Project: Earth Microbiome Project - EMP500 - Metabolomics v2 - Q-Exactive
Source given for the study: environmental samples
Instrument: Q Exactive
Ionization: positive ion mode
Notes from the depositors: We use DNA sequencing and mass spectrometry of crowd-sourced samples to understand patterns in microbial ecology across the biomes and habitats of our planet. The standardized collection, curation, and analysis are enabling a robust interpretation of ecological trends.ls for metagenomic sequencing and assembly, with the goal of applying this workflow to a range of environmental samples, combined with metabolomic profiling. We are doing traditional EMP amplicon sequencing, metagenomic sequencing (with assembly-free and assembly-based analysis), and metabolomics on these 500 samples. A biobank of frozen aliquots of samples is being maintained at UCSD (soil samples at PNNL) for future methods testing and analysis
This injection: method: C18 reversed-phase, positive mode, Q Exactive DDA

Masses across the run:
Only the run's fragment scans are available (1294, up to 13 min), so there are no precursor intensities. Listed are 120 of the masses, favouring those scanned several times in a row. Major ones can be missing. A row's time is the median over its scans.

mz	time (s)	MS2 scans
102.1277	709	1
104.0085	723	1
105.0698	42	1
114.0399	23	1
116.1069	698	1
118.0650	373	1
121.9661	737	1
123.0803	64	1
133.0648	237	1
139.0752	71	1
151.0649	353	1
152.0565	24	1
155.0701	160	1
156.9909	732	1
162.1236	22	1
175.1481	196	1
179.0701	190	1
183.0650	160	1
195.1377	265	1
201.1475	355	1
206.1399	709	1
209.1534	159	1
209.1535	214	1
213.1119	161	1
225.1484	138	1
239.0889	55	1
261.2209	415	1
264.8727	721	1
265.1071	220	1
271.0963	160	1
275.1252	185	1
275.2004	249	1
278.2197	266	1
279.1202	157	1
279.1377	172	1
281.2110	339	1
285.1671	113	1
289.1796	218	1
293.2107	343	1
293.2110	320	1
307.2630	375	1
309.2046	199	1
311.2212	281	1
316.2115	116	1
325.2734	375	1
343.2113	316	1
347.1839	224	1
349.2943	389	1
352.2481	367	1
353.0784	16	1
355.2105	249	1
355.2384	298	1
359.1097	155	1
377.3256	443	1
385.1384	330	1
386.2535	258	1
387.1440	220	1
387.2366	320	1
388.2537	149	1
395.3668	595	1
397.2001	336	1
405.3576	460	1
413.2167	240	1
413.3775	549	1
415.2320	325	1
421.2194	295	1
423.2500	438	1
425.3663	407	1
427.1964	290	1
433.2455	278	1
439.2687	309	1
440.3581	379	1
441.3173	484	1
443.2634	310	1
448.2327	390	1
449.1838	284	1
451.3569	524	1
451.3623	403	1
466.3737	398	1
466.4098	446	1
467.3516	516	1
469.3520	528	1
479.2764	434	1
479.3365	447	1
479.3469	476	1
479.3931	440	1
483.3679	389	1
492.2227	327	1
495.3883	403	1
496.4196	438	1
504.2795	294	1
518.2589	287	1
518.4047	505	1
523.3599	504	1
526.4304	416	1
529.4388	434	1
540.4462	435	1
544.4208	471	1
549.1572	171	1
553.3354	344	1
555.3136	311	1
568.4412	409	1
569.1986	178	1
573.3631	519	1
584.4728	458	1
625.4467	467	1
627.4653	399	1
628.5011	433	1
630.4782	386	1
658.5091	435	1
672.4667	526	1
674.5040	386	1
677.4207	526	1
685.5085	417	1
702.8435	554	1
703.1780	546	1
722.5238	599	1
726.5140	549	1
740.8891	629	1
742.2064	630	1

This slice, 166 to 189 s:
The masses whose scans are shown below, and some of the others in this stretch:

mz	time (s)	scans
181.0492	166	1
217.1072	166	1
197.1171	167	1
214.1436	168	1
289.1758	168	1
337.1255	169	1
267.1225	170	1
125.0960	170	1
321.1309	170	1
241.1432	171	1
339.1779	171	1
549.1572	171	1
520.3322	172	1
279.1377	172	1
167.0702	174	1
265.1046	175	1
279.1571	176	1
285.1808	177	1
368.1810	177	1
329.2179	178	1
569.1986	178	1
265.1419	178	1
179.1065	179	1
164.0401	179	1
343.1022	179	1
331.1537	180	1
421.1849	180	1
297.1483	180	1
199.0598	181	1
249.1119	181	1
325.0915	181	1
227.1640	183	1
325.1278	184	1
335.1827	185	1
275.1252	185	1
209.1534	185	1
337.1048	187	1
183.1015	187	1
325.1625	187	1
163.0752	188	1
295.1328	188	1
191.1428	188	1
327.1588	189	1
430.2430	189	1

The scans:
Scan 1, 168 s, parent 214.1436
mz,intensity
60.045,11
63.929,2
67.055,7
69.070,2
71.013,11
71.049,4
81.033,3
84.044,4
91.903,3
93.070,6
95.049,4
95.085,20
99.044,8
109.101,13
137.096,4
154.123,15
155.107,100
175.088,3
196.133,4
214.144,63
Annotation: The ion is C11H20NO3+. Estimated probability 1.00.
Annotated peaks: 214.144: C11H20NO3+ (precursor); 155.107: C9H15O2+ (loss of C2H5NO); 154.123: C9H16NO+ (loss of C2H4O2); 137.096: C9H13O+ (loss of C2H7NO2); 109.101: C8H13+; 99.044: C5H7O2+; 95.085: C7H11+; 93.070: C7H9+; 71.049: C4H7O+; 71.013: C3H3O2+; 67.055: C5H7+; 60.045: C2H6NO+

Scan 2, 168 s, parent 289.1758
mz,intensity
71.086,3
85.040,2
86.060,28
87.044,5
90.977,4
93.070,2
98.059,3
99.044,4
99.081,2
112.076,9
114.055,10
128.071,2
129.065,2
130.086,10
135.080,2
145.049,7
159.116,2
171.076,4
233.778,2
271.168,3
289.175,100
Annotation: The ion is C13H25N2O5+. Estimated probability 0.93. Likely class: Carboxylic acids and derivatives.
Annotated peaks: 289.175: C13H25N2O5+ (precursor); 171.076: C7H11N2O3+; 159.116: C12H15+; 145.049: C6H9O4+; 135.080: C9H11O+; 130.086: C6H12NO2+; 129.065: C5H9N2O2+; 128.071: C6H10NO2+; 114.055: C5H8NO2+; 112.076: C6H10NO+; 99.081: C6H11O+; 99.044: C5H7O2+; 98.059: C5H8NO+; 93.070: C7H9+; 87.044: C4H7O2+; 86.060: C4H8NO+; 85.040: C3H5N2O+; 71.086: C5H11+

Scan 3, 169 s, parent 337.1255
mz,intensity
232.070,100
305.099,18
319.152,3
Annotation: C15H22NaO7+; most likely C15H22O7 as [M+Na]+. No structure assigned. Estimated probability 0.86.
Annotated peaks: 305.099: C14H18NaO6+ (loss of CH4O); 232.070: C11H13NaO4+•
Candidates for C15H22O7 [M+Na]+, with the chance of each: COc1cc(C=CCO)cc(OC)c1OC(CO)C(O)CO (in silico) (18%); something else (82%)

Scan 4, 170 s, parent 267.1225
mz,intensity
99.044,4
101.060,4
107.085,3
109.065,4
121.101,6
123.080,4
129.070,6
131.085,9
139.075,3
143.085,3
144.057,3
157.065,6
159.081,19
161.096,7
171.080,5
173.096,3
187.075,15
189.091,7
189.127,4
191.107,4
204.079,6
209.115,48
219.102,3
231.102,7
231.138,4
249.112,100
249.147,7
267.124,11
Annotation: C14H19O5+; most likely C14H18O5 as [M+H]+. No structure assigned. Estimated probability 0.91.
Annotated peaks: 267.124: C14H19O5+ (precursor); 249.112: C14H17O4+ (loss of H2O); 231.102: C14H15O3+ (loss of 2 H2O); 189.091: C12H13O2+ (loss of C2H6O3); 187.075: C12H11O2+; 171.080: C12H11O+; 161.096: C11H13O+; 159.081: C11H11O+; 157.065: C11H9O+; 131.085: C10H11+; 129.070: C10H9+; 121.101: C9H13+; 99.044: C5H7O2+

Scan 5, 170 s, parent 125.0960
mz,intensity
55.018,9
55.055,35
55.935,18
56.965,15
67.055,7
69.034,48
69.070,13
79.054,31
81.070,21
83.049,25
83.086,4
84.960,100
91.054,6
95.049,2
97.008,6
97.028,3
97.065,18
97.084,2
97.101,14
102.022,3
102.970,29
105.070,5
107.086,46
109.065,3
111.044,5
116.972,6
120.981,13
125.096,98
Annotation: C8H13O+; most likely C8H12O as [M+H]+. No structure assigned. Estimated probability 0.75.
Annotated peaks: 125.096: C8H13O+ (precursor); 107.086: C8H11+ (loss of H2O); 97.101: C7H13+ (loss of CO); 97.065: C6H9O+ (loss of C2H4); 91.054: C7H7+; 83.086: C6H11+ (loss of C2H2O); 83.049: C5H7O+ (loss of C3H6); 81.070: C6H9+ (loss of C2H4O); 79.054: C6H7+ (loss of C2H6O); 69.070: C5H9+ (loss of C3H4O); 69.034: C4H5O+ (loss of C4H8); 67.055: C5H7+ (loss of C3H6O); 55.055: C4H7+ (loss of C4H6O); 55.018: C3H3O+ (loss of C5H10)

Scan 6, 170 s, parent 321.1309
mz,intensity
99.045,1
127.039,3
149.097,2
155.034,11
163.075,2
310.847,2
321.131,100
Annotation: Tentative composition C15H22NaO6+. This scan alone may not settle the call. Estimated probability 0.69.
Annotated peaks: 321.131: C15H22NaO6+ (precursor); 163.075: C10H11O2+; 155.034: C7H7O4+; 149.097: C10H13O+; 127.039: C6H7O3+; 99.045: C5H7O2+

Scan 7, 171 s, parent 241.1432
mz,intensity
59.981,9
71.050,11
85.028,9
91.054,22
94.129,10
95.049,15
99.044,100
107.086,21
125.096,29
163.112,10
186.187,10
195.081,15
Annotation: The ion is C13H21O4+. Estimated probability 0.99.
Annotated peaks: 163.112: C11H15O+ (loss of C2H6O3); 125.096: C8H13O+; 107.086: C8H11+; 99.044: C5H7O2+; 95.049: C6H7O+; 91.054: C7H7+; 85.028: C4H5O2+; 71.050: C4H7O+
Candidates for C13H20O4 [M+H]+, with the chance of each: 6,6-dimethylundecane-2,5,7,10-tetrone, CC(=O)CCC(=O)C(C)(C)C(=O)CCC(C)=O (in silico) (7%); tridecane-2,5,8,12-tetrone, CC(=O)CCCC(=O)CCC(=O)CCC(C)=O (4%); tridecane-2,5,9,12-tetrone, CC(=O)CCC(=O)CCCC(=O)CCC(C)=O (4%); something else (85%)

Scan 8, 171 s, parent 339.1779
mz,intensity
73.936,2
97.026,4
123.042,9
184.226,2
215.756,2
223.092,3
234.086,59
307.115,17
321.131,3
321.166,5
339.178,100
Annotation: C16H28NaO6+; most likely C16H28O6 as [M+Na]+. No structure assigned. Estimated probability 0.90.
Annotated peaks: 339.178: C16H28NaO6+ (precursor); 321.166: C16H26NaO5+ (loss of H2O); 123.042: C5H8NaO2+; 97.026: C3H6NaO2+
Candidates for C16H28O6 [M+Na]+, with the chance of each: CCCC(O)CC1CC(O)C=CC(O)C(O)C(C)(C)C(=O)O1 (13%); something else (87%)

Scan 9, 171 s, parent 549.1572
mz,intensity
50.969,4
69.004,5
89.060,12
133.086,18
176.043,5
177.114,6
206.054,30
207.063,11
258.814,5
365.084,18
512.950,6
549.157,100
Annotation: C24H30NaO13+; most likely C24H30O13 as [M+Na]+. No structure assigned. Estimated probability 0.97.
Annotated peaks: 549.157: C24H30NaO13+ (precursor); 365.084: C15H18NaO9+; 207.063: C9H12NaO4+; 206.054: C9H11NaO4+•; 133.086: C6H13O3+; 89.060: C4H9O2+
Candidates for C24H30O13 [M+Na]+, with the chance of each: COc1cc(C(=O)OCC2OC(Oc3c(OC)cc(CO)cc3OC)C(O)C(O)C2O)cc(OC)c1O (in silico) (16%); COc1cc(C(=O)OCC2OC(Oc3cc(OC)c(OC)c(OC)c3)C(O)C(O)C2O)cc(OC)c1O (7%); COc1cc(OC)c(OC2OC(COC(=O)c3cc(OC)c(O)c(OC)c3)C(O)C(O)C2O)c(OC)c1 (in silico) (3%); something else (74%)

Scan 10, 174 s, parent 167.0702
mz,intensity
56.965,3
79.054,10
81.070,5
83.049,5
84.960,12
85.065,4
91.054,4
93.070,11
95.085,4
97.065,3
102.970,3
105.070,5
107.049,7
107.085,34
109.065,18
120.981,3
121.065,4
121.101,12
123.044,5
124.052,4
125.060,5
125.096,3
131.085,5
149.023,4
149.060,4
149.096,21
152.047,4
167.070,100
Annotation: C9H11O3+; most likely C9H10O3 as [M+H]+. No structure assigned. Estimated probability 0.84.
Annotated peaks: 167.070: C9H11O3+ (precursor); 152.047: C8H8O3+•; 149.060: C9H9O2+ (loss of H2O); 125.060: C7H9O2+ (loss of C2H2O); 124.052: C7H8O2+•; 123.044: C7H7O2+ (loss of C2H4O); 121.065: C8H9O+ (loss of CH2O2); 109.065: C7H9O+ (loss of C2H2O2); 107.049: C7H7O+ (loss of C2H4O2); 105.070: C8H9+ (loss of CH2O3); 97.065: C6H9O+ (loss of C3H2O2); 95.085: C7H11+ (loss of C2O3); 93.070: C7H9+ (loss of C2H2O3); 91.054: C7H7+ (loss of C2H4O3); 85.065: C5H9O+ (loss of C4H2O2); 83.049: C5H7O+ (loss of C4H4O2); 81.070: C6H9+ (loss of C3H2O3); 79.054: C6H7+ (loss of C3H4O3)

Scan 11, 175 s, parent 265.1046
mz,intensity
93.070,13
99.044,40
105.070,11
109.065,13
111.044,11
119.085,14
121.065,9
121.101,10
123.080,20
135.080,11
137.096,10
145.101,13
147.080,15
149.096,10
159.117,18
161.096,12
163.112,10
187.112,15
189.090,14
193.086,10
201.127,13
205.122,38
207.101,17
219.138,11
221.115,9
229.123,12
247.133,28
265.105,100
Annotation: C12H18NaO5+; most likely C12H18O5 as [M+Na]+. No structure assigned. Estimated probability 0.80.
Annotated peaks: 265.105: C12H18NaO5+ (precursor); 221.115: C11H18NaO3+ (loss of CO2); 207.101: C12H15O3+; 193.086: C11H13O3+; 189.090: C12H13O2+; 163.112: C11H15O+; 161.096: C11H13O+; 149.096: C10H13O+; 147.080: C10H11O+; 145.101: C11H13+; 137.096: C9H13O+; 135.080: C9H11O+; 123.080: C8H11O+; 121.101: C9H13+; 121.065: C8H9O+; 119.085: C9H11+; 111.044: C6H7O2+; 109.065: C7H9O+; 105.070: C8H9+; 99.044: C5H7O2+; 93.070: C7H9+

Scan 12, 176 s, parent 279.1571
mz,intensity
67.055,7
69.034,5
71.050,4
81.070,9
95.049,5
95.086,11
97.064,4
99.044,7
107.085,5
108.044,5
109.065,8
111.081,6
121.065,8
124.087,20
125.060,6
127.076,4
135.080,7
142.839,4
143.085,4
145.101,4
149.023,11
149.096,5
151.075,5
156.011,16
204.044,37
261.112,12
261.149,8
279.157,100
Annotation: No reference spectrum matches. No formula scored well. By mass alone: 149.096 C10H13O+, 143.085 C11H11+, 135.080 C9H11O+, 127.076 C7H11O2+, 125.060 C7H9O2+, 124.087 C6H10N3+, 121.065 C8H9O+, 111.081 C7H11O+, 109.065 C7H9O+, 107.085 C8H11+, 99.044 C5H7O2+, 97.064 C6H9O+, 95.086 C7H11+, 95.049 C6H7O+, 81.070 C6H9+, 69.034 C4H5O+, 67.055 C5H7+.

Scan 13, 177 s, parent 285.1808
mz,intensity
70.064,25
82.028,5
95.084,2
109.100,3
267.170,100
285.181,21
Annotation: Tentative composition C14H25N2O4+. This ion alone may not settle the call. Estimated probability 0.79.
Annotated peaks: 285.181: C14H25N2O4+ (precursor); 267.170: C14H23N2O3+ (loss of H2O); 70.064: C4H8N+

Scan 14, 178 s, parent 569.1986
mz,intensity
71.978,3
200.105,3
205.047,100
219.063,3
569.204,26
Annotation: Tentative composition C28H34NaO11+. Estimated probability 0.89.
Annotated peaks: 569.204: C28H34NaO11+ (precursor); 205.047: C9H10NaO4+

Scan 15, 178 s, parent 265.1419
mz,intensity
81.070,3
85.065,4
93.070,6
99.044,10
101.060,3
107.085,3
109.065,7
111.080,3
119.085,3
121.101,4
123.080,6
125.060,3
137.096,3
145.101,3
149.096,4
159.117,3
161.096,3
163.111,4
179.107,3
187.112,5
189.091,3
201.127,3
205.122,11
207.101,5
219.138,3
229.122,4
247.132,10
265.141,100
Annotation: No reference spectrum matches. No formula scored well. Mass differences fit H2O to 247.132, CH2O2 + H2O to 201.127. By mass alone: 163.111 C11H15O+, 159.117 C12H15+, 149.096 C10H13O+, 145.101 C11H13+, 137.096 C9H13O+, 125.060 C7H9O2+, 123.080 C8H11O+, 121.101 C9H13+, 119.085 C9H11+, 111.080 C7H11O+, 109.065 C7H9O+, 107.085 C8H11+, 101.060 C5H9O2+, 99.044 C5H7O2+, 93.070 C7H9+, 85.065 C5H9O+, 81.070 C6H9+.

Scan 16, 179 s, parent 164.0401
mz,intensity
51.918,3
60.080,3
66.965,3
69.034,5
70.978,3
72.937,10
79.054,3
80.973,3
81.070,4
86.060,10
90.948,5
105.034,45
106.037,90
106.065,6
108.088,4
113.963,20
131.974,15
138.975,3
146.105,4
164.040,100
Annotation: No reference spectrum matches. No formula scored well.

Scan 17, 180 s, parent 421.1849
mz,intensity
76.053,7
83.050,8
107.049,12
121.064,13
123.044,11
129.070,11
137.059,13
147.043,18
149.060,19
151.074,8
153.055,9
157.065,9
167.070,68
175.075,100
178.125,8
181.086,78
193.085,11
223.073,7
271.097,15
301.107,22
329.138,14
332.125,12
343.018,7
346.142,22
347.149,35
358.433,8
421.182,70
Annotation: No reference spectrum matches. Candidate ion formulas, none certain: C22H29O8+, score 0.84. If right, neutral C22H28O8, [M+H]+. Under C22H29O8+: peaks explained: 347.149 C19H23O6+, 329.138 C19H21O5+, 301.107 C17H17O5+, 271.097 C16H15O4+, 193.085 C11H13O3+, 181.086 C10H13O3+, 175.075 C11H11O2+, 167.070 C9H11O3+, 157.065 C11H9O+, 153.055 C8H9O3+, 149.060 C9H9O2+, 147.043 C9H7O2+, 137.059 C8H9O2+, 129.070 C10H9+, 123.044 C7H7O2+, 121.064 C8H9O+, 107.049 C7H7O+, 83.050 C5H7O+.

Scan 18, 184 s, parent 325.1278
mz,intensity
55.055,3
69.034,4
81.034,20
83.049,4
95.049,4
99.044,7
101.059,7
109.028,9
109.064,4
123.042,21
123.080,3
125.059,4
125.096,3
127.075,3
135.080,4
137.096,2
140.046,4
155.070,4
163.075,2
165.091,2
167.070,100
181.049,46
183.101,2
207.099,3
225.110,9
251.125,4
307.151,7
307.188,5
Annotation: Tentative composition C16H21O7+. Estimated probability 0.77.
Annotated peaks: 181.049: C9H9O4+; 167.070: C9H11O3+; 155.070: C8H11O3+; 125.059: C7H9O2+; 109.028: C6H5O2+; 101.059: C5H9O2+; 99.044: C5H7O2+; 95.049: C6H7O+; 83.049: C5H7O+; 81.034: C5H5O+; 69.034: C4H5O+

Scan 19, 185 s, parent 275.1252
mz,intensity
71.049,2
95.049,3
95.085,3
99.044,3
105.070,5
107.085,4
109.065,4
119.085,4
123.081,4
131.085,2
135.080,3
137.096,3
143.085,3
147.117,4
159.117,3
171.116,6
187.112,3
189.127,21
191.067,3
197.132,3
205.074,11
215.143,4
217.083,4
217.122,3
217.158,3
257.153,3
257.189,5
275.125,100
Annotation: Tentative composition C14H20NaO4+. Estimated probability 0.60.
Annotated peaks: 275.125: C14H20NaO4+ (precursor); 217.122: C14H17O2+; 217.083: C11H14NaO3+ (loss of C3H6O); 191.067: C9H12NaO3+ (loss of C5H8O); 189.127: C13H17O+ (loss of CH3NaO3); 187.112: C13H15O+; 171.116: C13H15+; 159.117: C12H15+; 147.117: C11H15+; 143.085: C11H11+; 137.096: C9H13O+; 135.080: C9H11O+; 131.085: C10H11+; 123.081: C8H11O+; 119.085: C9H11+; 109.065: C7H9O+; 107.085: C8H11+; 105.070: C8H9+; 99.044: C5H7O2+; 95.085: C7H11+; 95.049: C6H7O+; 71.049: C4H7O+

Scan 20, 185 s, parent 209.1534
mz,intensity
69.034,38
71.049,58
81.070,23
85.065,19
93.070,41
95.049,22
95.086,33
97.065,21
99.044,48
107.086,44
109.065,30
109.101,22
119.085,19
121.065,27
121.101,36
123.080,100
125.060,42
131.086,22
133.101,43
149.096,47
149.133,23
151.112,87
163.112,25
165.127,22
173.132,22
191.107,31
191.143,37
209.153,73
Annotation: The ion is C13H21O2+. This scan alone may not settle the call. Estimated probability 0.98.
Annotated peaks: 209.153: C13H21O2+ (precursor); 191.143: C13H19O+ (loss of H2O); 173.132: C13H17+ (loss of 2 H2O); 165.127: C11H17O+ (loss of C2H4O); 163.112: C11H15O+ (loss of C2H6O); 151.112: C10H15O+ (loss of C3H6O); 149.133: C11H17+ (loss of C2H4O2); 149.096: C10H13O+ (loss of C3H8O); 133.101: C10H13+ (loss of C3H8O2); 131.086: C10H11+; 125.060: C7H9O2+ (loss of C6H12); 123.080: C8H11O+ (loss of C5H10O); 121.101: C9H13+ (loss of C4H8O2); 121.065: C8H9O+ (loss of C5H12O); 119.085: C9H11+ (loss of C4H10O2); 109.101: C8H13+; 109.065: C7H9O+; 107.086: C8H11+; 99.044: C5H7O2+; 97.065: C6H9O+; 95.086: C7H11+; 95.049: C6H7O+; 93.070: C7H9+; 85.065: C5H9O+; 81.070: C6H9+; 71.049: C4H7O+; 69.034: C4H5O+

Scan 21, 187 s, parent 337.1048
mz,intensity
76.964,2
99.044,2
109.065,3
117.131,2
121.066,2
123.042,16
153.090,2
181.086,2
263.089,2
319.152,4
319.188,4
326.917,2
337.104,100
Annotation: Tentative composition C18H18NaO5+. This scan alone may not settle the call. Estimated probability 0.70.
Annotated peaks: 337.104: C18H18NaO5+ (precursor); 181.086: C10H13O3+; 153.090: C9H13O2+; 123.042: C5H8NaO2+; 121.066: C8H9O+; 109.065: C7H9O+; 99.044: C5H7O2+

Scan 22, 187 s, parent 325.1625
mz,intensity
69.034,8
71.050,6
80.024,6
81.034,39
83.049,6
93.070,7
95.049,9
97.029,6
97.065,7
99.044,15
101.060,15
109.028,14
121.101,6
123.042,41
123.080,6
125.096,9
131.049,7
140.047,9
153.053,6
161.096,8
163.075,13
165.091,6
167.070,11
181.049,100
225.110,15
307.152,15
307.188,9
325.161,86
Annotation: Tentative composition C15H26NaO6+. This spectrum alone may not be enough to confirm it. Estimated probability 0.56.
Annotated peaks: 325.161: C15H26NaO6+ (precursor); 307.152: C15H24NaO5+ (loss of H2O); 225.110: C10H18NaO4+; 167.070: C9H11O3+; 165.091: C10H13O2+; 163.075: C10H11O2+; 161.096: C11H13O+; 153.053: C6H10NaO3+; 131.049: C9H7O+; 125.096: C8H13O+; 123.080: C8H11O+; 123.042: C5H8NaO2+; 121.101: C9H13+; 109.028: C6H5O2+; 101.060: C5H9O2+; 99.044: C5H7O2+; 97.065: C6H9O+; 97.029: C5H5O2+; 95.049: C6H7O+; 93.070: C7H9+; 83.049: C5H7O+; 81.034: C5H5O+; 71.050: C4H7O+; 69.034: C4H5O+

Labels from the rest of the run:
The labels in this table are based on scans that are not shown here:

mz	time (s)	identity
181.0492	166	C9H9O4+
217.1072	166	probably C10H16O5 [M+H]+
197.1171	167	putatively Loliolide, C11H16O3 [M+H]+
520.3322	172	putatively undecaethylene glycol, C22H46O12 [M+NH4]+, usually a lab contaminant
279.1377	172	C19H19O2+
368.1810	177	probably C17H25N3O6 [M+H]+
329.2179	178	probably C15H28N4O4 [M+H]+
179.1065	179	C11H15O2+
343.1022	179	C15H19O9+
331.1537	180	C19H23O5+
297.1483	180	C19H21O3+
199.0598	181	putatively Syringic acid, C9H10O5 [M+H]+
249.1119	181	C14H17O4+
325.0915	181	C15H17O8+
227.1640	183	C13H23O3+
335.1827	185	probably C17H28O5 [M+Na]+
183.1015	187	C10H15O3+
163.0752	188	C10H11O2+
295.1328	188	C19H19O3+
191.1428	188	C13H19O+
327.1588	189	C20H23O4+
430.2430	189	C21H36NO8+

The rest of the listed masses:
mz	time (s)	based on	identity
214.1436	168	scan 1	C11H20NO3+
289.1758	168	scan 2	C13H25N2O5+
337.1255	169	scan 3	probably C15H22O7 [M+Na]+
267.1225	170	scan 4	probably C14H18O5 [M+H]+
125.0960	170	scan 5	probably C8H12O [M+H]+
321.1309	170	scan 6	tentatively C15H22NaO6+
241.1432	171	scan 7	C13H21O4+
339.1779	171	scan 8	probably C16H28O6 [M+Na]+
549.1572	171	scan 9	probably C24H30O13 [M+Na]+
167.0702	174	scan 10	probably C9H10O3 [M+H]+
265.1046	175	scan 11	probably C12H18O5 [M+Na]+
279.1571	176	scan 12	no label
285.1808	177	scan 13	tentatively C14H25N2O4+
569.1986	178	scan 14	tentatively C28H34NaO11+
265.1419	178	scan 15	no label
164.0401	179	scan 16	no label
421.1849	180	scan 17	no label
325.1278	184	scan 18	tentatively C16H21O7+
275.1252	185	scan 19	tentatively C14H20NaO4+
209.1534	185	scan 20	probably C13H21O2+
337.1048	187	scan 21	tentatively C18H18NaO5+
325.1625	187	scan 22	tentatively C15H26NaO6+